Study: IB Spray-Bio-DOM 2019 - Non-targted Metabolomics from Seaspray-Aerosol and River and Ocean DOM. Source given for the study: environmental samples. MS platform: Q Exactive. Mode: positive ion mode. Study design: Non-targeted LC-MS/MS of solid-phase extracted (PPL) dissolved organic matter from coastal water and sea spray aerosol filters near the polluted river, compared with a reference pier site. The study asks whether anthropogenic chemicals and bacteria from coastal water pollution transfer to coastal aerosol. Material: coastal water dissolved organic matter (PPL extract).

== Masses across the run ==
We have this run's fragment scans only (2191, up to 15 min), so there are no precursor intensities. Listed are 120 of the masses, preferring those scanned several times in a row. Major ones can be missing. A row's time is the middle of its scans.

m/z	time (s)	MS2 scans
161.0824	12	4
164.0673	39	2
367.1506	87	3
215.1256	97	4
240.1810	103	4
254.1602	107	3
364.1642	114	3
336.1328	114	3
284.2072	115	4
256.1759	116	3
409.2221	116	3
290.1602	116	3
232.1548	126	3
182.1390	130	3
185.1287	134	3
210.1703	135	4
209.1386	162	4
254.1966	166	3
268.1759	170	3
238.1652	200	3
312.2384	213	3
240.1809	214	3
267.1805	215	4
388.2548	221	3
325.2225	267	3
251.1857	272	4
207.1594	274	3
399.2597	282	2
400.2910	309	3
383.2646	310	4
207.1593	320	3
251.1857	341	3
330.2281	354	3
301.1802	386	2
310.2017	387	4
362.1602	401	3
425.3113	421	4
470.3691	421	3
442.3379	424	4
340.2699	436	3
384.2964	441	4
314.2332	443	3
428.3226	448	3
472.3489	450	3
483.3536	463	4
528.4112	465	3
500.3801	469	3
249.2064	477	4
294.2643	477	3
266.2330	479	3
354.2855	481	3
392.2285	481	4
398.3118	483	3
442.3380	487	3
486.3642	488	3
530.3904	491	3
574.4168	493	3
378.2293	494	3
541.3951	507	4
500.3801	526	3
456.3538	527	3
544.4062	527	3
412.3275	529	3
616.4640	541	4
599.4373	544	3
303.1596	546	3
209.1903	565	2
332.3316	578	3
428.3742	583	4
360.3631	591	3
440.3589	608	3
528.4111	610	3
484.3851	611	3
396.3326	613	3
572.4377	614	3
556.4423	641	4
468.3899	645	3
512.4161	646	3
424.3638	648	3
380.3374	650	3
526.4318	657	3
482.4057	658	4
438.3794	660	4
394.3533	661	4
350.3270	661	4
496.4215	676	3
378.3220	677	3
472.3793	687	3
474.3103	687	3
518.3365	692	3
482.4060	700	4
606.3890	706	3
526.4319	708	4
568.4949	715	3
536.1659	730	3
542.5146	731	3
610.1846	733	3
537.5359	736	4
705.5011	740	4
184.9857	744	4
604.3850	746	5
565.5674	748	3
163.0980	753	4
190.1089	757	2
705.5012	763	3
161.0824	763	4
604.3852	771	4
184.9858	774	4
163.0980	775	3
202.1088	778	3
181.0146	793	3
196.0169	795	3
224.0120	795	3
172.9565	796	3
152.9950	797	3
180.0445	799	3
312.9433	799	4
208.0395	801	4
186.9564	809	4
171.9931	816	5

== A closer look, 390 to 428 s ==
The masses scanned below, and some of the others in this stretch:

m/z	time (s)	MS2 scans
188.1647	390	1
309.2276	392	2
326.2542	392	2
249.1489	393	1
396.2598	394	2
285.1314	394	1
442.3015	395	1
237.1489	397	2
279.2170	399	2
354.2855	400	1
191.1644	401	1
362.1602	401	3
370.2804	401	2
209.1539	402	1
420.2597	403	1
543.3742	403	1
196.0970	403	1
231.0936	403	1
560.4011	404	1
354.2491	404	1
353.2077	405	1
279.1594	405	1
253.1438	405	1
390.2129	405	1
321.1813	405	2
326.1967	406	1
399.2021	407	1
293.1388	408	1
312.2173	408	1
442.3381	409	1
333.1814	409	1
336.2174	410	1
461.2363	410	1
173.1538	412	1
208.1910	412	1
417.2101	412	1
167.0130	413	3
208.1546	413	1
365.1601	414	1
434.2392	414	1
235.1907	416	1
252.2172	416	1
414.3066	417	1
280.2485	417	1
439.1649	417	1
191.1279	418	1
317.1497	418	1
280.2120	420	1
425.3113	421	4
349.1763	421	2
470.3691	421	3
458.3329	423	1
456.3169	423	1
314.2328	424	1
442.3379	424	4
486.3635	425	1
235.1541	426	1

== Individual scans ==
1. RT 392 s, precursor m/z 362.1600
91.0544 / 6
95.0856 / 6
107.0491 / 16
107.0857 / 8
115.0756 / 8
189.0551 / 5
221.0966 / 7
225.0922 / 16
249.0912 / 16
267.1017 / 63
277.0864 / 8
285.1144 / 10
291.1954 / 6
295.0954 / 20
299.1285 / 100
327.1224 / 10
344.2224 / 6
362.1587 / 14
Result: Ion C19H24NO6+, likely [M+NH4]+ of C19H20O6; structure open.
Fragment ions:
  362.1587 C19H24NO6+ precursor
  327.1224 C19H19O5+
  299.1285 C18H19O4+
  277.0864 C18H13O3+
  267.1017 C17H15O3+
  249.0912 C17H13O2+
  225.0922 C15H13O2+
  221.0966 C16H13O+
  189.0551 C11H9O3+
  115.0756 C6H11O2+
  107.0857 C8H11+
  107.0491 C7H7O+
  95.0856 C7H11+
  91.0544 C7H7+

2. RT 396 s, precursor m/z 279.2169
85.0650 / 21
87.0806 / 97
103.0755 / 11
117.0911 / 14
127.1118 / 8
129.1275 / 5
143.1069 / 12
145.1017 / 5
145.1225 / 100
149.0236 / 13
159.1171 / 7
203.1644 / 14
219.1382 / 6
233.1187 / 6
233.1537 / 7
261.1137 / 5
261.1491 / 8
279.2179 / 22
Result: [M+H]+ of C14H30O5; a weak lead is CCOCC(C)OCC(C)OCC(C)OCC(C)O or something close to it. Likely class: Organooxygen compounds.
Possible structures for C14H30O5 [M+H]+ (probability):
  CCOCC(C)OCC(C)OCC(C)OCC(C)O, p=0.37
  2-[2-[2-(2-ethoxypropoxy)propoxy]propoxy]propan-1-ol, CCOC(C)COC(C)COC(C)COC(C)CO, p=0.11
  other, p=0.52
Fragment ions:
  279.2179 C14H31O5+ precursor
  203.1644 C11H23O3+
  145.1225 C8H17O2+
  145.1017 C11H13+
  143.1069 C8H15O2+
  129.1275 C8H17O+
  127.1118 C8H15O+
  117.0911 C6H13O2+
  103.0755 C5H11O2+
  87.0806 C5H11O+
  85.0650 C5H9O+

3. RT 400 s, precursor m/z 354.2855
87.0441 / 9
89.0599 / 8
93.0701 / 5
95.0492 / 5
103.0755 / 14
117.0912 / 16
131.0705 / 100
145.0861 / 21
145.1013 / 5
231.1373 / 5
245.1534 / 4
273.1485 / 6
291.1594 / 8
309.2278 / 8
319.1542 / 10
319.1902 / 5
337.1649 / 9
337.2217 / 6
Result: Best ion formula, uncertain: C17H40NO6+. The call may need more than this one scan.
Fragment ions:
  309.2278 C15H33O6+
  145.1013 C11H13+
  145.0861 C7H13O3+
  131.0705 C6H11O3+
  117.0912 C6H13O2+
  103.0755 C5H11O2+
  95.0492 C6H7O+
  93.0701 C7H9+
  89.0599 C4H9O2+
  87.0441 C4H7O2+

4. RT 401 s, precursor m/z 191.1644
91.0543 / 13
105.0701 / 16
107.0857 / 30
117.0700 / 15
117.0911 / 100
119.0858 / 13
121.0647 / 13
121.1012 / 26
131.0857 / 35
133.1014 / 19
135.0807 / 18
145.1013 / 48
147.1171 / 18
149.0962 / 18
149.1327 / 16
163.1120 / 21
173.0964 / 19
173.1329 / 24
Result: Ion C10H23O3+, likely [M+H]+ of C10H22O3; structure open.

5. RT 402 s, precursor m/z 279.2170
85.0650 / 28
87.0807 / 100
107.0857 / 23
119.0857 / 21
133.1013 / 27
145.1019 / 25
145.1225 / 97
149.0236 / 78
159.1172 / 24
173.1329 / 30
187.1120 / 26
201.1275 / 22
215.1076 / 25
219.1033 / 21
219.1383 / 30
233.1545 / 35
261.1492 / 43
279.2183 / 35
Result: [M+H]+ of C14H30O5; a weak lead is CCOCC(C)OCC(C)OCC(C)OCC(C)O or something close to it.

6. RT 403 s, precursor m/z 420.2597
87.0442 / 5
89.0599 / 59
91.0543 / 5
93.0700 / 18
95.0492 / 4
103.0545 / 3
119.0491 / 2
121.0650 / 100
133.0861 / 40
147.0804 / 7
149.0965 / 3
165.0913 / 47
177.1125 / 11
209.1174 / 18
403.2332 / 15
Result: [M+NH4]+ of C20H34O8, probably OCCOCCOCCOCCOCCOCCOCCOc1ccccc1. Likely class: Phenol ethers.
Possible structures for C20H34O8 [M+NH4]+ (probability):
  OCCOCCOCCOCCOCCOCCOCCOc1ccccc1, p=0.78
  other, p=0.22
Fragment ions:
  403.2332 C20H35O8+
  209.1174 C12H17O3+ (*CCOCCOCCOc1ccccc1)
  177.1125 C8H17O4+ (*CCOCCOCCOCCO)
  165.0913 C10H13O2+ (*CCOCCOc1ccccc1)
  147.0804 C10H11O+
  133.0861 C6H13O3+ (*CCOCCOCCO)
  121.0650 C8H9O+ (*CCOc1ccccc1)
  95.0492 C6H7O+ (*Oc1ccccc1)
  93.0700 C7H9+
  91.0543 C7H7+
  89.0599 C4H9O2+ (*CCOCCO)
  87.0442 C4H7O2+

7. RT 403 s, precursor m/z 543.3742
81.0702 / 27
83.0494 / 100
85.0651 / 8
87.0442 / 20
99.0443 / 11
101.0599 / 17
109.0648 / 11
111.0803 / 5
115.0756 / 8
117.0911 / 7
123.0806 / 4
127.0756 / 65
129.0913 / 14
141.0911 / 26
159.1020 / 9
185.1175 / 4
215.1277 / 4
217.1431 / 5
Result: Best ion formula, uncertain: C26H55O11+.
Fragment ions:
  217.1431 C11H21O4+
  215.1277 C11H19O4+
  185.1175 C10H17O3+
  159.1020 C8H15O3+
  141.0911 C8H13O2+
  129.0913 C7H13O2+
  127.0756 C7H11O2+
  123.0806 C8H11O+
  117.0911 C6H13O2+
  115.0756 C6H11O2+
  111.0803 C7H11O+
  109.0648 C7H9O+
  101.0599 C5H9O2+
  99.0443 C5H7O2+
  87.0442 C4H7O2+
  85.0651 C5H9O+
  83.0494 C5H7O+
  81.0702 C6H9+

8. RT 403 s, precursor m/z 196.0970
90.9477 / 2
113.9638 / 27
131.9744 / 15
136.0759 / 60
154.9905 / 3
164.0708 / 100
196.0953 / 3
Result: Ion formula C10H14NO3+; adduct and structure open.
Fragment ions:
  196.0953 C10H14NO3+ precursor
  164.0708 C9H10NO2+
  136.0759 C8H10NO+

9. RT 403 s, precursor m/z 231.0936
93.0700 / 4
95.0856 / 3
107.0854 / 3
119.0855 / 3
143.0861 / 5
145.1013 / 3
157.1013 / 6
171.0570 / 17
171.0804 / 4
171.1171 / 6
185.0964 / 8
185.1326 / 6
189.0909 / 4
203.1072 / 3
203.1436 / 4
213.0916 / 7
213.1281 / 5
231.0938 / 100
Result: Best ion formula, uncertain: C14H16OP+. A better scan would help confirm this.

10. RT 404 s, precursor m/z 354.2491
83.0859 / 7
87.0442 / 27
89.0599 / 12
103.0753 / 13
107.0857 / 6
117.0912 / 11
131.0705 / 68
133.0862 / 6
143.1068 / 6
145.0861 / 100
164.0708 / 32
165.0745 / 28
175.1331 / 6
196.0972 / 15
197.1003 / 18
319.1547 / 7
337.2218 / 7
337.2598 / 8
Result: Best ion formula, uncertain: C16H36NO7+.
Fragment ions:
  337.2218 C16H33O7+
  175.1331 C9H19O3+
  164.0708 C9H10NO2+
  145.0861 C7H13O3+
  143.1068 C8H15O2+
  133.0862 C6H13O3+
  131.0705 C6H11O3+
  117.0912 C6H13O2+
  107.0857 C8H11+
  103.0753 C5H11O2+
  89.0599 C4H9O2+
  87.0442 C4H7O2+
  83.0859 C6H11+

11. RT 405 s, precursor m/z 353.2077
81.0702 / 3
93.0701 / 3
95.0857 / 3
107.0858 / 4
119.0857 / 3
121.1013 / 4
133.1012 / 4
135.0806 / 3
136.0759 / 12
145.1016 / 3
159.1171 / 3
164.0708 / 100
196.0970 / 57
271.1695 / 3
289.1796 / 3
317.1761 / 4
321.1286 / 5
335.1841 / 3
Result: Best ion formula, uncertain: C18H29N2O5+.
Fragment ions:
  196.0970 C10H14NO3+
  164.0708 C9H10NO2+
  136.0759 C8H10NO+
  121.1013 C9H13+

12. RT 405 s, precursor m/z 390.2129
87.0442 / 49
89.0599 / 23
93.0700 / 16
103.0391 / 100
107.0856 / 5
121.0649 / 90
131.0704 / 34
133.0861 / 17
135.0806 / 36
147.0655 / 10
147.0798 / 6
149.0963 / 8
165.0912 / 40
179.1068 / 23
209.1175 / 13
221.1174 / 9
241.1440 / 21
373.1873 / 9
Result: [M+NH4]+ of C18H28O8; best candidate, uncertain: O=C(O)COCCOCCOCCOCCOCCOc1ccccc1.
Possible structures for C18H28O8 [M+NH4]+ (probability):
  O=C(O)COCCOCCOCCOCCOCCOc1ccccc1, p=0.53
  other, p=0.47
Fragment ions:
  373.1873 C18H29O8+
  241.1440 C13H21O4+
  209.1175 C12H17O3+
  179.1068 C11H15O2+
  165.0912 C10H13O2+
  149.0963 C10H13O+
  147.0798 C10H11O+
  147.0655 C6H11O4+
  135.0806 C9H11O+
  133.0861 C6H13O3+
  131.0704 C6H11O3+
  121.0649 C8H9O+
  107.0856 C8H11+
  103.0391 C4H7O3+
  93.0700 C7H9+
  89.0599 C4H9O2+
  87.0442 C4H7O2+

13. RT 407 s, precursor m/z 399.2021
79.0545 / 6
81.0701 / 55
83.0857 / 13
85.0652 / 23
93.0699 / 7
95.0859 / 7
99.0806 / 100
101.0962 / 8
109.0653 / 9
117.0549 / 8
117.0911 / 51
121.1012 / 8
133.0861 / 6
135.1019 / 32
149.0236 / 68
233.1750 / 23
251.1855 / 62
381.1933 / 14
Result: [M+H]+ of C20H30O8; a weak lead is CCC(CO)(CO)COC(=O)c1ccccc1C(=O)OCCCOCCCO or something close to it. Likely class: Benzene and substituted derivatives.
Fragment ions:
  251.1855 C12H27O5+
  233.1750 C12H25O4+
  149.0236 C8H5O3+
  135.1019 C6H15O3+
  133.0861 C6H13O3+
  121.1012 C9H13+
  117.0911 C6H13O2+
  117.0549 C5H9O3+
  109.0653 C7H9O+
  101.0962 C6H13O+
  99.0806 C6H11O+
  95.0859 C7H11+
  93.0699 C7H9+
  85.0652 C5H9O+
  83.0857 C6H11+
  81.0701 C6H9+
  79.0545 C6H7+

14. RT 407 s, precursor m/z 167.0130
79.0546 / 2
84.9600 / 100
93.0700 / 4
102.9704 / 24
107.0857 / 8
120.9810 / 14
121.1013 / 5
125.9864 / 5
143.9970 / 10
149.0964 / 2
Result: Likely inorganic or metal-containing ion.

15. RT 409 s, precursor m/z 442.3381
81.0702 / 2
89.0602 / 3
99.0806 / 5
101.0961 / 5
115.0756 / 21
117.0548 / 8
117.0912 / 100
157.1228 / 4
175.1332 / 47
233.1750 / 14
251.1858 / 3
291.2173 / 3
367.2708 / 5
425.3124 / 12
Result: [M+NH4]+ of C21H44O8; best candidate, uncertain: PPG (7), CC(O)COC(C)COC(C)COC(C)COC(C)COC(C)COC(C)CO. Likely class: Organooxygen compounds.
Possible structures for C21H44O8 [M+NH4]+ (probability):
  PPG (7), CC(O)COC(C)COC(C)COC(C)COC(C)COC(C)COC(C)CO, p=0.66
  CC(O)COCC(C)OCC(C)OCC(C)OCC(C)OCC(C)OCC(C)O, p=0.04
  other, p=0.30
Fragment ions:
  425.3124 C21H45O8+
  233.1750 C12H25O4+
  175.1332 C9H19O3+
  117.0912 C6H13O2+
  117.0548 C5H9O3+
  115.0756 C6H11O2+
  101.0961 C6H13O+
  99.0806 C6H11O+

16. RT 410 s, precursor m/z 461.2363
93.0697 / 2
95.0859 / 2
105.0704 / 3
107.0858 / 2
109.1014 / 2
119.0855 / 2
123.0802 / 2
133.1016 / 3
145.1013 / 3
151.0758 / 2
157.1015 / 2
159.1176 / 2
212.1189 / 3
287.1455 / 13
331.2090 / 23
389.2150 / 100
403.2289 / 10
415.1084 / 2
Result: Unknown.

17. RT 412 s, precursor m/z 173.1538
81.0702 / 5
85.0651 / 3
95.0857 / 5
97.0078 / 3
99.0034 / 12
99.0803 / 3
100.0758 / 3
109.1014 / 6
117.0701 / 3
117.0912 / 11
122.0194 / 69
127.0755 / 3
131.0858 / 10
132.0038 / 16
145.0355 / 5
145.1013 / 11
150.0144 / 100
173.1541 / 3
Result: Ion C10H21O2+, likely [M+H]+ of C10H20O2; structure open. Some main peaks are unassigned, so the spectrum may be mixed.

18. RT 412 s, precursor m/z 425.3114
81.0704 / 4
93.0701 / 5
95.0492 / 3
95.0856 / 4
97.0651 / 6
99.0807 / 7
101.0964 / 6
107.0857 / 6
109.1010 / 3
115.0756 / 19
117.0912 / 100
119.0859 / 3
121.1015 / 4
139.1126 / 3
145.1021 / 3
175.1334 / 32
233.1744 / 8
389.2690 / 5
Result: [M+H]+ of C21H44O8; best candidate, uncertain: PPG (7), CC(O)COC(C)COC(C)COC(C)COC(C)COC(C)COC(C)CO. Likely class: Organooxygen compounds.
Possible structures for C21H44O8 [M+H]+ (probability):
  PPG (7), CC(O)COC(C)COC(C)COC(C)COC(C)COC(C)COC(C)CO, p=0.55
  CC(O)COCC(C)OCC(C)OCC(C)OCC(C)OCC(C)OCC(C)O, p=0.07
  OCCCOCCCOCCCOCCCOCCCOCCCOCCCO, p=0.06
  other, p=0.32
Fragment ions:
  233.1744 C12H25O4+
  175.1334 C9H19O3+
  121.1015 C9H13+
  117.0912 C6H13O2+
  115.0756 C6H11O2+
  107.0857 C8H11+
  101.0964 C6H13O+
  99.0807 C6H11O+
  97.0651 C6H9O+
  93.0701 C7H9+

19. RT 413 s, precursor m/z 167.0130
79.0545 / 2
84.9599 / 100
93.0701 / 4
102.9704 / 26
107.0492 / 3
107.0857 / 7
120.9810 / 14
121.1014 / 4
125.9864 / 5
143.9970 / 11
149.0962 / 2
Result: Likely inorganic or metal-containing ion.

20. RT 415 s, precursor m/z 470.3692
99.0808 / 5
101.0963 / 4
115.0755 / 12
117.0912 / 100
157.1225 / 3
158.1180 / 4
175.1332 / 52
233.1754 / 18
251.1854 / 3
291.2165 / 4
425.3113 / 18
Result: Ion C23H52NO8+, likely [M+NH4]+ of C23H48O8; structure open. A better scan would help confirm this.
Possible structures for C23H48O8 [M+NH4]+ (probability):
  CCOC(C)COC(C)COC(C)COC(C)COC(C)COC(C)COC(C)CO, p=0.19
  CCOCC(C)OCC(C)OCC(C)OCC(C)OCC(C)OCC(C)OCC(C)O, p=0.18
  other, p=0.63
Fragment ions:
  425.3113 C21H45O8+
  233.1754 C12H25O4+
  175.1332 C9H19O3+
  117.0912 C6H13O2+
  115.0755 C6H11O2+
  101.0963 C6H13O+
  99.0808 C6H11O+

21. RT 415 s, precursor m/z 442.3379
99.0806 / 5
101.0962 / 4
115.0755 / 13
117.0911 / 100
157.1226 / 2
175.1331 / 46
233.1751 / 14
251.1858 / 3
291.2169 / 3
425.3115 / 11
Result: Appears at about the same time as scan 18, and together they fit one molecule, C21H44O8, as [M+H]+ there and [M+NH4]+ here. [M+NH4]+ of C21H44O8; best candidate, uncertain: PPG (7), CC(O)COC(C)COC(C)COC(C)COC(C)COC(C)COC(C)CO. Likely class: Organooxygen compounds.
Possible structures for C21H44O8 [M+NH4]+ (probability):
  PPG (7), CC(O)COC(C)COC(C)COC(C)COC(C)COC(C)COC(C)CO, p=0.67
  CC(O)COCC(C)OCC(C)OCC(C)OCC(C)OCC(C)OCC(C)O, p=0.04
  other, p=0.29
Fragment ions:
  425.3115 C21H45O8+
  233.1751 C12H25O4+
  175.1331 C9H19O3+
  117.0911 C6H13O2+
  115.0755 C6H11O2+
  101.0962 C6H13O+
  99.0806 C6H11O+

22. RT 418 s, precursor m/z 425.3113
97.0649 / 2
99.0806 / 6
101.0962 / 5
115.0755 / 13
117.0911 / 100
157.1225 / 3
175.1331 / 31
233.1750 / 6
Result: [M+H]+ of C21H44O8; best candidate, uncertain: PPG (7), CC(O)COC(C)COC(C)COC(C)COC(C)COC(C)COC(C)CO. Likely class: Organooxygen compounds.
Possible structures for C21H44O8 [M+H]+ (probability):
  PPG (7), CC(O)COC(C)COC(C)COC(C)COC(C)COC(C)COC(C)CO, p=0.57
  CC(O)COCC(C)OCC(C)OCC(C)OCC(C)OCC(C)OCC(C)O, p=0.07
  OCCCOCCCOCCCOCCCOCCCOCCCOCCCO, p=0.06
  other, p=0.30
Fragment ions:
  233.1750 C12H25O4+
  175.1331 C9H19O3+
  117.0911 C6H13O2+
  115.0755 C6H11O2+
  101.0962 C6H13O+
  99.0806 C6H11O+

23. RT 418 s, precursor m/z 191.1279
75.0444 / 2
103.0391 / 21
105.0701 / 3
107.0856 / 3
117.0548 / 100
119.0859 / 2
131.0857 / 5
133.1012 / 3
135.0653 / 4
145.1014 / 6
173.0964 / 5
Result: Ion C9H19O4+, likely [M+H]+ of C9H18O4; structure open.
Fragment ions:
  117.0548 C5H9O3+
  103.0391 C4H7O3+

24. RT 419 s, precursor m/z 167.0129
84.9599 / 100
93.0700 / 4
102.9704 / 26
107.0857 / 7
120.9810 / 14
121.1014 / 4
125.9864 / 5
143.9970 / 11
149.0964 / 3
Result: Likely inorganic or metal-containing ion.

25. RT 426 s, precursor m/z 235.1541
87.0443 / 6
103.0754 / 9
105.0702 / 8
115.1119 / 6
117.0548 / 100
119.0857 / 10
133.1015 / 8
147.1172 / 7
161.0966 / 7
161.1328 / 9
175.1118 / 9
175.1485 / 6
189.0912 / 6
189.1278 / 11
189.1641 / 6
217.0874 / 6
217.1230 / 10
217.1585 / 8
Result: Ion C11H23O5+, likely [M+H]+ of C11H22O5; structure open.
Fragment ions:
  133.1015 C10H13+
  119.0857 C9H11+
  117.0548 C5H9O3+
  115.1119 C7H15O+
  105.0702 C8H9+
  103.0754 C5H11O2+
  87.0443 C4H7O2+

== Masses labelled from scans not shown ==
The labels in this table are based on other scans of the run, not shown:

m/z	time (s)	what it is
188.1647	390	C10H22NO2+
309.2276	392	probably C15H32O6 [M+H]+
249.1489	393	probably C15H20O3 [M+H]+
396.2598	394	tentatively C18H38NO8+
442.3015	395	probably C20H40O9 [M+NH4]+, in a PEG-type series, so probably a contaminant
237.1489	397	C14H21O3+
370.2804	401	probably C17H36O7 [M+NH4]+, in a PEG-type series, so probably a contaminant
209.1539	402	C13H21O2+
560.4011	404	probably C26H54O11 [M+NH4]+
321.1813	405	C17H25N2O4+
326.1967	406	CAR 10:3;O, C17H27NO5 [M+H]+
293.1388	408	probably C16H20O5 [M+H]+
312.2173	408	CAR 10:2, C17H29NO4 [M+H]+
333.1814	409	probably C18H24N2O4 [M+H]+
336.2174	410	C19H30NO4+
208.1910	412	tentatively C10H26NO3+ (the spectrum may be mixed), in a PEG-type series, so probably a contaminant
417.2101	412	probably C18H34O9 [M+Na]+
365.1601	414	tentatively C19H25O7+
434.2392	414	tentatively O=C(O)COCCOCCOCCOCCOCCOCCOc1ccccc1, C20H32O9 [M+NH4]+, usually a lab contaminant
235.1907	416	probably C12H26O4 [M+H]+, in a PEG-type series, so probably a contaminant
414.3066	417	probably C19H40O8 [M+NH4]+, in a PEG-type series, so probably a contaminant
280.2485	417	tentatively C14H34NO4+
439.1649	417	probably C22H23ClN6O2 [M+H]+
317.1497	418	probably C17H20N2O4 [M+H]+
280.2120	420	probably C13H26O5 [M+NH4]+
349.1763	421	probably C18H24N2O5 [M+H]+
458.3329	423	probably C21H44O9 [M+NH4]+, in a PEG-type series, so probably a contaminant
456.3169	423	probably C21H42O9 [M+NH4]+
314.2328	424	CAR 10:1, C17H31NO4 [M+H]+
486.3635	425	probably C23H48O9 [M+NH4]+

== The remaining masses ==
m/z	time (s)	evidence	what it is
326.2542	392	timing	probably [M+NH4]+ of the molecule that gives 309.2276 (C15H32O6)
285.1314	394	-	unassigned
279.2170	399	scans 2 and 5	tentatively CCOCC(C)OCC(C)OCC(C)OCC(C)O or an isomer, C14H30O5 [M+H]+, usually a lab contaminant
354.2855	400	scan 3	tentatively C17H40NO6+
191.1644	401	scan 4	probably C10H22O3 [M+H]+, in a PEG-type series, so probably a contaminant
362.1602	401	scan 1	probably C19H20O6 [M+NH4]+
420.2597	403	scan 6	likely OCCOCCOCCOCCOCCOCCOCCOc1ccccc1, C20H34O8 [M+NH4]+, usually a lab contaminant
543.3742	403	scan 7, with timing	probably [M+H]+ of the molecule that gives 560.4011 (C26H54O11)
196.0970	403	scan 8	C10H14NO3+
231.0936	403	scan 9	tentatively C14H16OP+
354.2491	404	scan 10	tentatively C16H36NO7+, in a PEG-type series, so probably a contaminant
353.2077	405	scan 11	tentatively C18H29N2O5+
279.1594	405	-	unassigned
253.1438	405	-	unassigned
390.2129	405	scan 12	tentatively O=C(O)COCCOCCOCCOCCOCCOc1ccccc1, C18H28O8 [M+NH4]+, usually a lab contaminant
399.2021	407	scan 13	tentatively CCC(CO)(CO)COC(=O)c1ccccc1C(=O)OCCCOCCCO or an isomer, C20H30O8 [M+H]+
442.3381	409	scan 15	tentatively PPG (7), C21H44O8 [M+NH4]+, usually a lab contaminant
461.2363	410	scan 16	unassigned
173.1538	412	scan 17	probably C10H20O2 [M+H]+ (the spectrum may be mixed)
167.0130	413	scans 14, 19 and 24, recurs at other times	probably an inorganic or metal-containing ion (perhaps background, or a peak's tail)
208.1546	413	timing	probably [M+NH4]+ of the molecule that gives 191.1279 (C9H18O4)
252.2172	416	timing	probably [M+NH4]+ of the molecule that gives 235.1907 (C12H26O4), in a PEG-type series, so probably a contaminant
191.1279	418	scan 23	probably C9H18O4 [M+H]+
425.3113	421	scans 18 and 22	tentatively PPG (7), C21H44O8 [M+H]+, usually a lab contaminant
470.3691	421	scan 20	probably C23H48O8 [M+NH4]+
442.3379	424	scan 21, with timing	probably [M+NH4]+ of the molecule that gives 425.3113 (tentatively PPG (7)), usually a lab contaminant
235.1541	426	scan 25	probably C11H22O5 [M+H]+

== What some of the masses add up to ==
- At 392 s, 2 masses probably come from one molecule, C15H32O6: 309.2276 [M+H]+ and 326.2542 [M+NH4]+.
- At 404 s, 2 masses probably come from one molecule, C26H54O11: 560.4011 [M+NH4]+ and 543.3742 [M+H]+.
- At 416 s, 2 masses probably come from one molecule, C12H26O4, in a PEG-type series, so probably a contaminant: 235.1907 [M+H]+ and 252.2172 [M+NH4]+.
- At 418 s, 2 masses probably come from one molecule, C9H18O4: 191.1279 [M+H]+ and 208.1546 [M+NH4]+.
- At 421 s, 2 masses probably come from one molecule, tentatively PPG (7) (C21H44O8), usually a lab contaminant: 425.3113 [M+H]+ and 442.3379 [M+NH4]+.